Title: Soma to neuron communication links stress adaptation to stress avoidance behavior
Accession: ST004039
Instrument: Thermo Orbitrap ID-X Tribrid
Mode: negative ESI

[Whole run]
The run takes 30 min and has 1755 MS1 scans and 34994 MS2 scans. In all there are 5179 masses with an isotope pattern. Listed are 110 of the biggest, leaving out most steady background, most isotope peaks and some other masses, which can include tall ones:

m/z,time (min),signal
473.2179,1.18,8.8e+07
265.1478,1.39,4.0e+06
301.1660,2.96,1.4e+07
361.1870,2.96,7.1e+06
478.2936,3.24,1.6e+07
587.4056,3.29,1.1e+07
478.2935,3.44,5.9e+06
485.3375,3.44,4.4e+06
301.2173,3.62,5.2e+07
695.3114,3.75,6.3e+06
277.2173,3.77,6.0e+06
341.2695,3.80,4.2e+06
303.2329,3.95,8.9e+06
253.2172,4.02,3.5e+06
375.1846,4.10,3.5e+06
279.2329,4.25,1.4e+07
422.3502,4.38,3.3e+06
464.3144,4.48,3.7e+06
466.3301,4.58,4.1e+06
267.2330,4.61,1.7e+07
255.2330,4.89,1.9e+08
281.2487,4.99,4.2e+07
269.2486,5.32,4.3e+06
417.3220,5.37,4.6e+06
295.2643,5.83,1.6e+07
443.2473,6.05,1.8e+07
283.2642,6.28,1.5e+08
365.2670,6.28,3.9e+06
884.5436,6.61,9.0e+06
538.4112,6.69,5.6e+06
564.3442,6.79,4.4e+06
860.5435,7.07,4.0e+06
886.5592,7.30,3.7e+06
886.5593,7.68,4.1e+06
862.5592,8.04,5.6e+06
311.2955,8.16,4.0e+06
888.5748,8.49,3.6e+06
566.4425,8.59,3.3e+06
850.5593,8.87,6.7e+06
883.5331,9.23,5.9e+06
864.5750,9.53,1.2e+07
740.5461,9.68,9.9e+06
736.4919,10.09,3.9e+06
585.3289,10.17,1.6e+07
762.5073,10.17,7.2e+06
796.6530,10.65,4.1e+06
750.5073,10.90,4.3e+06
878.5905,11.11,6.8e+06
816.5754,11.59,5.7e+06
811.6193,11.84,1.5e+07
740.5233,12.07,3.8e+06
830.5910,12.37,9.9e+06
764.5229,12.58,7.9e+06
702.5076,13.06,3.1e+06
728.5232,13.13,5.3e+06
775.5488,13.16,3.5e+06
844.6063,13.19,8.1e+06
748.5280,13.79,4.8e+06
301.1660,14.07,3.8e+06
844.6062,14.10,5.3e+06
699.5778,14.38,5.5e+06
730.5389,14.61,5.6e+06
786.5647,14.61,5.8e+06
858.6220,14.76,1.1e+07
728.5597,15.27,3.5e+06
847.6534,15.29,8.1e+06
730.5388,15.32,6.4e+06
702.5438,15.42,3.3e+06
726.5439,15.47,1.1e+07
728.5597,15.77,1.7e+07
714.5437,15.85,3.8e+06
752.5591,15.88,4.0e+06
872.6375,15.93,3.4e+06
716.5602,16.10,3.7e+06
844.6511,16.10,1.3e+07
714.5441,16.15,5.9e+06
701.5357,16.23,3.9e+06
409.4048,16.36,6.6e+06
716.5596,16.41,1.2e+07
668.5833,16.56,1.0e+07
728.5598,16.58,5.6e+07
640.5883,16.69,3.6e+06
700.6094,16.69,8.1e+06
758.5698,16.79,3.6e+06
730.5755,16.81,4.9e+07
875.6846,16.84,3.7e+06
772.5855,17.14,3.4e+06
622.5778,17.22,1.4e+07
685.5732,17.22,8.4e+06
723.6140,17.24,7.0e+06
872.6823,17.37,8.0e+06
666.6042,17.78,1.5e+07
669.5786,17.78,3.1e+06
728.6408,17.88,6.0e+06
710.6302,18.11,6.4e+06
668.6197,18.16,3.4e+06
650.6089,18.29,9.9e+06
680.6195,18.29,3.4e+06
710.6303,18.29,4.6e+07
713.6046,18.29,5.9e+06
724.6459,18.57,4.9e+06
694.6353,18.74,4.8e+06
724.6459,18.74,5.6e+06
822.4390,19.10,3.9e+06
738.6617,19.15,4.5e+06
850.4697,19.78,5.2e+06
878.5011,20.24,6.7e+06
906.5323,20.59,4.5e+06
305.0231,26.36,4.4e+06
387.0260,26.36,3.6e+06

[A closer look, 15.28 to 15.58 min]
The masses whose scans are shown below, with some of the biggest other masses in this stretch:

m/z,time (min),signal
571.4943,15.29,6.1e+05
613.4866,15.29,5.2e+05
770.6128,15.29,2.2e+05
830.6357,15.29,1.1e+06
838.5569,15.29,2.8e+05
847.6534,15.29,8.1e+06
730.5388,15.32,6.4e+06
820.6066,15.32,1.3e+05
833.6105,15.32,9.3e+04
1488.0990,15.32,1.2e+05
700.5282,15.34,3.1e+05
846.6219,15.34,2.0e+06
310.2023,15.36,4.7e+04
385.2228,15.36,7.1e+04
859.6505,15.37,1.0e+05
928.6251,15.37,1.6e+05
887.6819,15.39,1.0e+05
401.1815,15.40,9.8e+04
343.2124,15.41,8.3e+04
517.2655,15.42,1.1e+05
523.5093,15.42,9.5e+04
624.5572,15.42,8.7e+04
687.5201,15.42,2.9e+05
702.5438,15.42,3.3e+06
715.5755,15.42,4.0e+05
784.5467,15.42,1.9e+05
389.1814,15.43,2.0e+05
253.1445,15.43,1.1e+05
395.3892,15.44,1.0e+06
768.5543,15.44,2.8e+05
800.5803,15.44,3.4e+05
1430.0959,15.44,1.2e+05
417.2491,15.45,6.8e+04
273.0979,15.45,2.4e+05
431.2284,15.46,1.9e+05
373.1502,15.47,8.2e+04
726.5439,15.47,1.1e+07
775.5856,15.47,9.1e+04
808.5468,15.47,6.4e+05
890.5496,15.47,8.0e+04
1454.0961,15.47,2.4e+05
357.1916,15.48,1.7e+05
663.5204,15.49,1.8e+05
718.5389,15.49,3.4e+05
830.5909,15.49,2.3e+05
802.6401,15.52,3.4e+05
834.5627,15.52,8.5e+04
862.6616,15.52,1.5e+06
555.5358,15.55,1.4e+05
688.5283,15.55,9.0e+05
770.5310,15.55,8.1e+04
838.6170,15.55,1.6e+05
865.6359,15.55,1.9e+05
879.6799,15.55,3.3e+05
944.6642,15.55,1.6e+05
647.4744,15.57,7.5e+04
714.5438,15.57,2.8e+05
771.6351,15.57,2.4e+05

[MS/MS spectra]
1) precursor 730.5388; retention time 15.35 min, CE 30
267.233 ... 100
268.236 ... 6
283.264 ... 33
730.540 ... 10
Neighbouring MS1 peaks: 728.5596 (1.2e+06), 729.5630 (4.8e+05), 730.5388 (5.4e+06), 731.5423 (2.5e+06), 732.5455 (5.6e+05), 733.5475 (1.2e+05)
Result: Lipid: PE 17:1_18:0 (C40H78NO8P, [M-H]-).
Peak formulas, by exact mass: m/z 730.540 precursor; m/z 283.264 C18H35O2-; m/z 267.233 C17H31O2-

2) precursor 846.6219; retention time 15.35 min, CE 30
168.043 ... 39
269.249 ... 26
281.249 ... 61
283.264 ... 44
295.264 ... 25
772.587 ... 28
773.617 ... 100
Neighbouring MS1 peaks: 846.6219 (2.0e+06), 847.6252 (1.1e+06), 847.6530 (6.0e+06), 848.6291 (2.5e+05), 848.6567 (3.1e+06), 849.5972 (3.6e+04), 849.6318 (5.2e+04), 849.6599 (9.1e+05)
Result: PC 36:1, C44H86NO8P, [M+CH3COO]-; phosphatidylcholine by its class-specific fragments. Only the total of carbons and double bonds is known.
Peak formulas, by exact mass: m/z 772.587 C43H83NO8P- (loss of C3H6O2); m/z 295.264 C19H35O2-; m/z 283.264 C18H35O2-; m/z 281.249 C18H33O2-; m/z 269.249 C17H33O2-; m/z 168.043 C4H11NO4P-

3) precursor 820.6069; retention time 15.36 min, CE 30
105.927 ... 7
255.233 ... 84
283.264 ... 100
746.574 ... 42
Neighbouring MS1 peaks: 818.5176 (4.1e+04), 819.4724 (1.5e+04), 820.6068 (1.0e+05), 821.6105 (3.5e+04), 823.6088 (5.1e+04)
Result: Ion C44H87NO10P-, likely [M+CH3COO]- of C42H84NO8P; structure open.
Peak formulas, by exact mass: m/z 283.264 C18H35O2-; m/z 255.233 C16H31O2-

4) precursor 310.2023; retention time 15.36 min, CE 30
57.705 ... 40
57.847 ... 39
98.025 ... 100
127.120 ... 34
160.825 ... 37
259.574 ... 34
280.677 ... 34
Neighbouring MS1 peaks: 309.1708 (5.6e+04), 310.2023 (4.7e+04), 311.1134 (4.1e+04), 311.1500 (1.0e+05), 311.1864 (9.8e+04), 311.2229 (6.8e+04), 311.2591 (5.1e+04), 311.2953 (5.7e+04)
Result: Tentative composition C17H28NO4-. Some main peaks are unassigned, so the spectrum may be mixed.

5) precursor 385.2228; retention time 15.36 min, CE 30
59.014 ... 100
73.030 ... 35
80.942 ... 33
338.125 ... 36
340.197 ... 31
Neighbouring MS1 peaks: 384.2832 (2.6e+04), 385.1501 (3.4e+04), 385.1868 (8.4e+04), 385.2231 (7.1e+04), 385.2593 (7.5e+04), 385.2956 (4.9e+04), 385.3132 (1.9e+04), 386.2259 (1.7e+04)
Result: Tentative composition C20H33O7-. The spectrum may be mixed.
Peak formulas, by exact mass: m/z 73.030 C3H5O2-; m/z 59.014 C2H3O2-

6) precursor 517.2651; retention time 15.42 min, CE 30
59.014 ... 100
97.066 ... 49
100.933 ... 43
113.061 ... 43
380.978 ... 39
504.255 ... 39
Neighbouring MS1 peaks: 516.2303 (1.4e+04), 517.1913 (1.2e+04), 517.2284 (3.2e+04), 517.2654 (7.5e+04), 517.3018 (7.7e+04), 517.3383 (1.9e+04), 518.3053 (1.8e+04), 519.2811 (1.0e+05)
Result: Tentative composition C25H41O11-. This ion alone may not settle the call. The spectrum may be mixed.
Peak formulas, by exact mass: m/z 113.061 C6H9O2-; m/z 97.066 C6H9O-; m/z 59.014 C2H3O2-

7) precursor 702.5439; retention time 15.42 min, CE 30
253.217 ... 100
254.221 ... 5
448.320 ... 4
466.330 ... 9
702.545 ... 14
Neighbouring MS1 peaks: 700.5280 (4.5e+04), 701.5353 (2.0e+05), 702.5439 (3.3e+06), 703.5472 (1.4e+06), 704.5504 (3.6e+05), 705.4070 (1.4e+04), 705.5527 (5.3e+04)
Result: Composition C39H77NO7P-; not identified further. Likely class: Glycerophospholipids.
Peak formulas, by exact mass: m/z 702.545 precursor; m/z 466.330 C23H49NO6P-; m/z 448.320 C23H47NO5P-; m/z 253.217 C16H29O2-

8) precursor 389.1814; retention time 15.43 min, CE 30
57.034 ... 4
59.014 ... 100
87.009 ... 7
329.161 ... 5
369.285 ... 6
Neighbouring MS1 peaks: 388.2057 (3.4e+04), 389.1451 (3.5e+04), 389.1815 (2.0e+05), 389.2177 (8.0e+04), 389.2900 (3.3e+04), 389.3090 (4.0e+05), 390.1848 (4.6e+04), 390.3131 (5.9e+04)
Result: Composition C18H29O9-; not identified further.
Peak formulas, by exact mass: m/z 329.161 C16H25O7- (loss of C2H4O2); m/z 87.009 C3H3O3-; m/z 59.014 C2H3O2-; m/z 57.034 C3H5O-

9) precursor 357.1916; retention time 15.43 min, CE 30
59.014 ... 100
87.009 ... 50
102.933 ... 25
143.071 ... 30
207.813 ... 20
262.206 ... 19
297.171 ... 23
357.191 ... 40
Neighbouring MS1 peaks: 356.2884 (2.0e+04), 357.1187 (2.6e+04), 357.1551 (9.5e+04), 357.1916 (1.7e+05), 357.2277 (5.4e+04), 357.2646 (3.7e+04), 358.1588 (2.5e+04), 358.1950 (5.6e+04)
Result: Composition C18H29O7-; not identified further.
Peak formulas, by exact mass: m/z 357.191 precursor; m/z 297.171 C16H25O5- (loss of C2H4O2); m/z 143.071 C7H11O3-; m/z 87.009 C3H3O3-; m/z 59.014 C2H3O2-

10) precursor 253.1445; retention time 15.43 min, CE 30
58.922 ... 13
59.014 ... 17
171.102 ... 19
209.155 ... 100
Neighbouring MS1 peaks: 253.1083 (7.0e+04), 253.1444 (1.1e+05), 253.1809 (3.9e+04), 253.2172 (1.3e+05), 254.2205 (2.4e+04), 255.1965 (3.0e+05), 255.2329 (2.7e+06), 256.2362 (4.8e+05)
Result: Composition C14H21O4-; not identified further.
Peak formulas, by exact mass: m/z 209.155 C13H21O2- (loss of CO2); m/z 171.102 C9H15O3- (loss of C5H6O); m/z 59.014 C2H3O2-
Candidates for C14H22O4 [M-H]-, with the chance of each: C=C1C(=O)OC(CCCCCCCC)C1C(=O)O: 0.08; something else: 0.92

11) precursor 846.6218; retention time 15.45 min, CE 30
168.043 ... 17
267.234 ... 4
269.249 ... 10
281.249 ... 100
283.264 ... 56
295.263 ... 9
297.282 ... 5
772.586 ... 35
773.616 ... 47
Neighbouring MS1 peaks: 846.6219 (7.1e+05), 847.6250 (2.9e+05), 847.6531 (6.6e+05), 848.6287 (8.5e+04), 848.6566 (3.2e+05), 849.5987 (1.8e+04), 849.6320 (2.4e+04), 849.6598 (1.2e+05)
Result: PC 18:0_18:1, C44H86NO8P, [M+CH3COO]-; phosphatidylcholine by its class-specific fragments.
Peak formulas, by exact mass: m/z 772.586 C43H83NO8P- (loss of C3H6O2); m/z 295.263 C19H35O2-; m/z 283.264 C18H35O2-; m/z 281.249 C18H33O2-; m/z 269.249 C17H33O2-; m/z 168.043 C4H11NO4P-

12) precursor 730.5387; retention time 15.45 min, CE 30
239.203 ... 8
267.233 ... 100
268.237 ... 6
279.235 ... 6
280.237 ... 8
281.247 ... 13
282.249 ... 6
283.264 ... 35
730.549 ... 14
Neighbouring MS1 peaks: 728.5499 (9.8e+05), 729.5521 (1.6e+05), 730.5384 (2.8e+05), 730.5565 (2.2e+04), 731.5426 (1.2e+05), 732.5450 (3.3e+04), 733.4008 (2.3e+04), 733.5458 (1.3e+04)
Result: Level 3: PE 17:1_18:0 | C40H78NO8P | [M-H]-. Chain lengths come from the fragments; sn-positions and double-bond positions are open.
Peak formulas, by exact mass: m/z 283.264 C18H35O2-; m/z 267.233 C17H31O2-

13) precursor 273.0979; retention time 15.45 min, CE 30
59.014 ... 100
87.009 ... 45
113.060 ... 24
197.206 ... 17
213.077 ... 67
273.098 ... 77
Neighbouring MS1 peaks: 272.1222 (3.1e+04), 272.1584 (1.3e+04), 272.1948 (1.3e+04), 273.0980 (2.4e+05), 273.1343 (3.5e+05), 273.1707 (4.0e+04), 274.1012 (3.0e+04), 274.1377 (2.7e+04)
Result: Composition C12H17O7-; not identified further.
Peak formulas, by exact mass: m/z 273.098 precursor; m/z 213.077 C10H13O5- (loss of C2H4O2); m/z 113.060 C6H9O2-; m/z 87.009 C3H3O3-; m/z 59.014 C2H3O2-

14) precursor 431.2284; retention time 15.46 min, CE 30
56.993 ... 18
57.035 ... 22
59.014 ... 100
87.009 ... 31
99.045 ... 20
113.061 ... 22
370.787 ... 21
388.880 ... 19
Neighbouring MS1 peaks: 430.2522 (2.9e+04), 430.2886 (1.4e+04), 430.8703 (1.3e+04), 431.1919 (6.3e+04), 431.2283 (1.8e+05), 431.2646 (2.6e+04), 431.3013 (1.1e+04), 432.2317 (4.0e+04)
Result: Composition C21H35O9-; not identified further.
Peak formulas, by exact mass: m/z 113.061 C6H9O2-; m/z 99.045 C5H7O2-; m/z 87.009 C3H3O3-; m/z 59.014 C2H3O2-; m/z 57.035 C3H5O-

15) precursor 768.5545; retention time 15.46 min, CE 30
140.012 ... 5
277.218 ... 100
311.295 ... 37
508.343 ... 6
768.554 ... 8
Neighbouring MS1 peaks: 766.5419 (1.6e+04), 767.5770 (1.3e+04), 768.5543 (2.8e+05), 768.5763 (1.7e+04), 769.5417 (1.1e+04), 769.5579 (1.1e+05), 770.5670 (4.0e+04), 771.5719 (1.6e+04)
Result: Level 3: PE 18:3_20:0 | C43H80NO8P | [M-H]-.
Peak formulas, by exact mass: m/z 768.554 precursor; m/z 311.295 C20H39O2-; m/z 277.218 C18H29O2-; m/z 140.012 C2H7NO4P-

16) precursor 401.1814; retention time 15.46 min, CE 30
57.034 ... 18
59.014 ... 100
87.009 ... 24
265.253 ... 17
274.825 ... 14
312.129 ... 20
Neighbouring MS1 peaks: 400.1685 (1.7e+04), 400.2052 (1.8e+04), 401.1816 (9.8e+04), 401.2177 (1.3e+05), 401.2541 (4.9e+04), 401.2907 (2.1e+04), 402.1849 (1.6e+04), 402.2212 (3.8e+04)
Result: Composition C19H29O9-; not identified further.
Peak formulas, by exact mass: m/z 87.009 C3H3O3-; m/z 59.014 C2H3O2-; m/z 57.034 C3H5O-

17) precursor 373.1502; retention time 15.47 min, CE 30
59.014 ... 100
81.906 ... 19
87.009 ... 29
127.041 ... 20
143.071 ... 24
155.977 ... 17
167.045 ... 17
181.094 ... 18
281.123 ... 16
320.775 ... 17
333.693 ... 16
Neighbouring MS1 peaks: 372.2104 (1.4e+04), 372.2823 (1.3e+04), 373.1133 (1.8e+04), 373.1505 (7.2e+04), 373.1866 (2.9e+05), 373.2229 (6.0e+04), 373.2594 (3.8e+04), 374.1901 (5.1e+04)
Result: Tentative composition C17H25O9-. The spectrum may be mixed.
Peak formulas, by exact mass: m/z 281.123 C11H21O8- (loss of C6H4O); m/z 143.071 C7H11O3-; m/z 127.041 C6H7O3-; m/z 87.009 C3H3O3-; m/z 59.014 C2H3O2-

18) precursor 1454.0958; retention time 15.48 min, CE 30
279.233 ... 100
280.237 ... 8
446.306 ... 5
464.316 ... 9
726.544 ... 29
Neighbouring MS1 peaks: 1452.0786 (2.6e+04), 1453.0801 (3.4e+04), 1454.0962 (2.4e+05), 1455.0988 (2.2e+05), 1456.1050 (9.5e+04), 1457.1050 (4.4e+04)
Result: Tentative composition C82H155N2O14P2-. This ion alone may not settle the call.
Peak formulas, by exact mass: m/z 446.306 C30H40NO2-; m/z 279.233 C18H31O2-

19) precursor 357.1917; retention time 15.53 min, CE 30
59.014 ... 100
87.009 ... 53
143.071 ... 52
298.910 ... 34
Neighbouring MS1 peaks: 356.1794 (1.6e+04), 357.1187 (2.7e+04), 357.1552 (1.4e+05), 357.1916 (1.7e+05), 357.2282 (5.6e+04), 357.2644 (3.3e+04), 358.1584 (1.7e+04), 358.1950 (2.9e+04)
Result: Composition C18H29O7-; not identified further.
Peak formulas, by exact mass: m/z 143.071 C7H11O3-; m/z 87.009 C3H3O3-; m/z 59.014 C2H3O2-

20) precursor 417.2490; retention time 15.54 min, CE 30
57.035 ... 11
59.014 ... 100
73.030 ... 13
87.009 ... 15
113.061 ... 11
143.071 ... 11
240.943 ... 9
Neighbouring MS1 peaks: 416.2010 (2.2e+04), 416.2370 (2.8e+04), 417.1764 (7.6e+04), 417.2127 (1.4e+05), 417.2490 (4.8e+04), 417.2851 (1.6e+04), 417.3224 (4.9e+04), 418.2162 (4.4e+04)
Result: Composition C21H37O8-; not identified further.
Peak formulas, by exact mass: m/z 143.071 C7H11O3-; m/z 113.061 C6H9O2-; m/z 87.009 C3H3O3-; m/z 73.030 C3H5O2-; m/z 59.014 C2H3O2-; m/z 57.035 C3H5O-

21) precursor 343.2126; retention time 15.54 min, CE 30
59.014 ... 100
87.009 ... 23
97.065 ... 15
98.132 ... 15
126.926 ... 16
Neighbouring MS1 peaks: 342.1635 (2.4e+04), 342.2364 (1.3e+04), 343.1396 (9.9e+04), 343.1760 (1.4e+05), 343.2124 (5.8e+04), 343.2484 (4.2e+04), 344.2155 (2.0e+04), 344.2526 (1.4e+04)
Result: Composition C18H31O6-; not identified further.
Peak formulas, by exact mass: m/z 97.065 C6H9O-; m/z 87.009 C3H3O3-; m/z 59.014 C2H3O2-

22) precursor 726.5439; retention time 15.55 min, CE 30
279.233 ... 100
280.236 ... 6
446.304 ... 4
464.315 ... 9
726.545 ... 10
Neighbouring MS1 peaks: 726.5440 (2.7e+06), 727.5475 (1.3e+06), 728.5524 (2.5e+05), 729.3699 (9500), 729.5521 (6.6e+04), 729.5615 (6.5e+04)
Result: Ion C41H77NO7P-, likely [M-H]- of C41H78NO7P; structure open. Likely class: Glycerophospholipids.
Peak formulas, by exact mass: m/z 726.545 precursor; m/z 464.315 C23H47NO6P-; m/z 446.304 C23H45NO5P-; m/z 279.233 C18H31O2-

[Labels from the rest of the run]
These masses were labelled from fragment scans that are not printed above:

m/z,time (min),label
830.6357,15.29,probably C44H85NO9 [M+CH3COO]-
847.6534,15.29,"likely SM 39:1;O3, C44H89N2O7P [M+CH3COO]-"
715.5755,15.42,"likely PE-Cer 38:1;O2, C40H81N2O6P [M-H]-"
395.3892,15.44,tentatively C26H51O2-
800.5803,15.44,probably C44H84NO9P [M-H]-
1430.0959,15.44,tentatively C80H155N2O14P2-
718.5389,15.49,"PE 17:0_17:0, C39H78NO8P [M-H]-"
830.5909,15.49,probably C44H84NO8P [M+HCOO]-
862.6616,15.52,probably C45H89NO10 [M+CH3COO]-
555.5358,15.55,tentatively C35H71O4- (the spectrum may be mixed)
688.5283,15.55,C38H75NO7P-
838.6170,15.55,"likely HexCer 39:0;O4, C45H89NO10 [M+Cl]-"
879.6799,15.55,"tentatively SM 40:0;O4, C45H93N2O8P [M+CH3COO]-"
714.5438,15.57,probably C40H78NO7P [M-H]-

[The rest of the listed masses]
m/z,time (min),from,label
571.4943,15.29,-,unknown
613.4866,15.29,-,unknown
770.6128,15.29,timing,probably [M-H]- of the molecule that gives 830.6357 (C44H85NO9)
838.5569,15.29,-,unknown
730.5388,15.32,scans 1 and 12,"PE 17:1_18:0, C40H78NO8P [M-H]-"
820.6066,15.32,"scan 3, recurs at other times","probably C42H84NO8P [M+CH3COO]- (perhaps background, or a peak's tail)"
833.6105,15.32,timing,probably [M+NO3]- of the molecule that gives 830.6357 (C44H85NO9)
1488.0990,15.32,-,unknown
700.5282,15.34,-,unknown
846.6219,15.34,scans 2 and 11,"PC 36:1, C44H86NO8P [M+CH3COO]-"
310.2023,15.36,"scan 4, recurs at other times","tentatively C17H28NO4- (the spectrum may be mixed) (perhaps background, or a peak's tail)"
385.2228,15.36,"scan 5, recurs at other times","tentatively C20H33O7- (the spectrum may be mixed) (perhaps background, or a peak's tail)"
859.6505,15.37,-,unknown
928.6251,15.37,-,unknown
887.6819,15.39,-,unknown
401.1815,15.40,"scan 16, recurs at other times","C19H29O9- (perhaps background, or a peak's tail)"
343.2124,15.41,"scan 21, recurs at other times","C18H31O6- (perhaps background, or a peak's tail)"
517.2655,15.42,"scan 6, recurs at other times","tentatively C25H41O11- (the spectrum may be mixed) (perhaps background, or a peak's tail)"
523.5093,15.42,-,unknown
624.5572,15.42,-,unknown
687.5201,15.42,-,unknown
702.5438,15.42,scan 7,C39H77NO7P-
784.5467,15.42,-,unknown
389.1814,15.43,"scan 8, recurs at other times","C18H29O9- (perhaps background, or a peak's tail)"
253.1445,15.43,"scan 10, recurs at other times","C14H21O4- (perhaps background, or a peak's tail)"
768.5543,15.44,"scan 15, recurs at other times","PE 18:3_20:0, C43H80NO8P [M-H]- (perhaps background, or a peak's tail)"
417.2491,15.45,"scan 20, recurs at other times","C21H37O8- (perhaps background, or a peak's tail)"
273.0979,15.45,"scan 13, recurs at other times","C12H17O7- (perhaps background, or a peak's tail)"
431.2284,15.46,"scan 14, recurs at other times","C21H35O9- (perhaps background, or a peak's tail)"
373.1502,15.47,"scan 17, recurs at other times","tentatively C17H25O9- (the spectrum may be mixed) (perhaps background, or a peak's tail)"
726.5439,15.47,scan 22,probably C41H78NO7P [M-H]-
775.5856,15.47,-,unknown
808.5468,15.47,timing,probably [M-H+CH3COONa]- of the molecule that gives 726.5439 (C41H78NO7P)
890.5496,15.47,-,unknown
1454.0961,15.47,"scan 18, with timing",probably [2M-H]- of the molecule that gives 726.5439 (C41H78NO7P)
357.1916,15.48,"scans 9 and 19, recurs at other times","C18H29O7- (perhaps background, or a peak's tail)"
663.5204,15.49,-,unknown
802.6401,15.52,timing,probably [M-H]- of the molecule that gives 838.6170 (likely HexCer 39:0;O4)
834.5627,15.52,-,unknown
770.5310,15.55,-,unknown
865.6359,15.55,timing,probably [M+NO3]- of the molecule that gives 838.6170 (likely HexCer 39:0;O4)
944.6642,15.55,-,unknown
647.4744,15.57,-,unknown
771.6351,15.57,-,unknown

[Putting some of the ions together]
- At 15.29 min, 3 masses probably come from one molecule, C44H85NO9: 830.6357 [M+CH3COO]-, 770.6128 [M-H]- and 833.6105 [M+NO3]-.
- At 15.47 min, 3 masses probably come from one molecule, C41H78NO7P: 726.5439 [M-H]-, 808.5468 [M-H+CH3COONa]- and 1454.0961 [2M-H]-.
- At 15.55 min, 3 masses probably come from one molecule, likely HexCer 39:0;O4 (C45H89NO10): 838.6170 [M+Cl]-, 802.6401 [M-H]- and 865.6359 [M+NO3]-.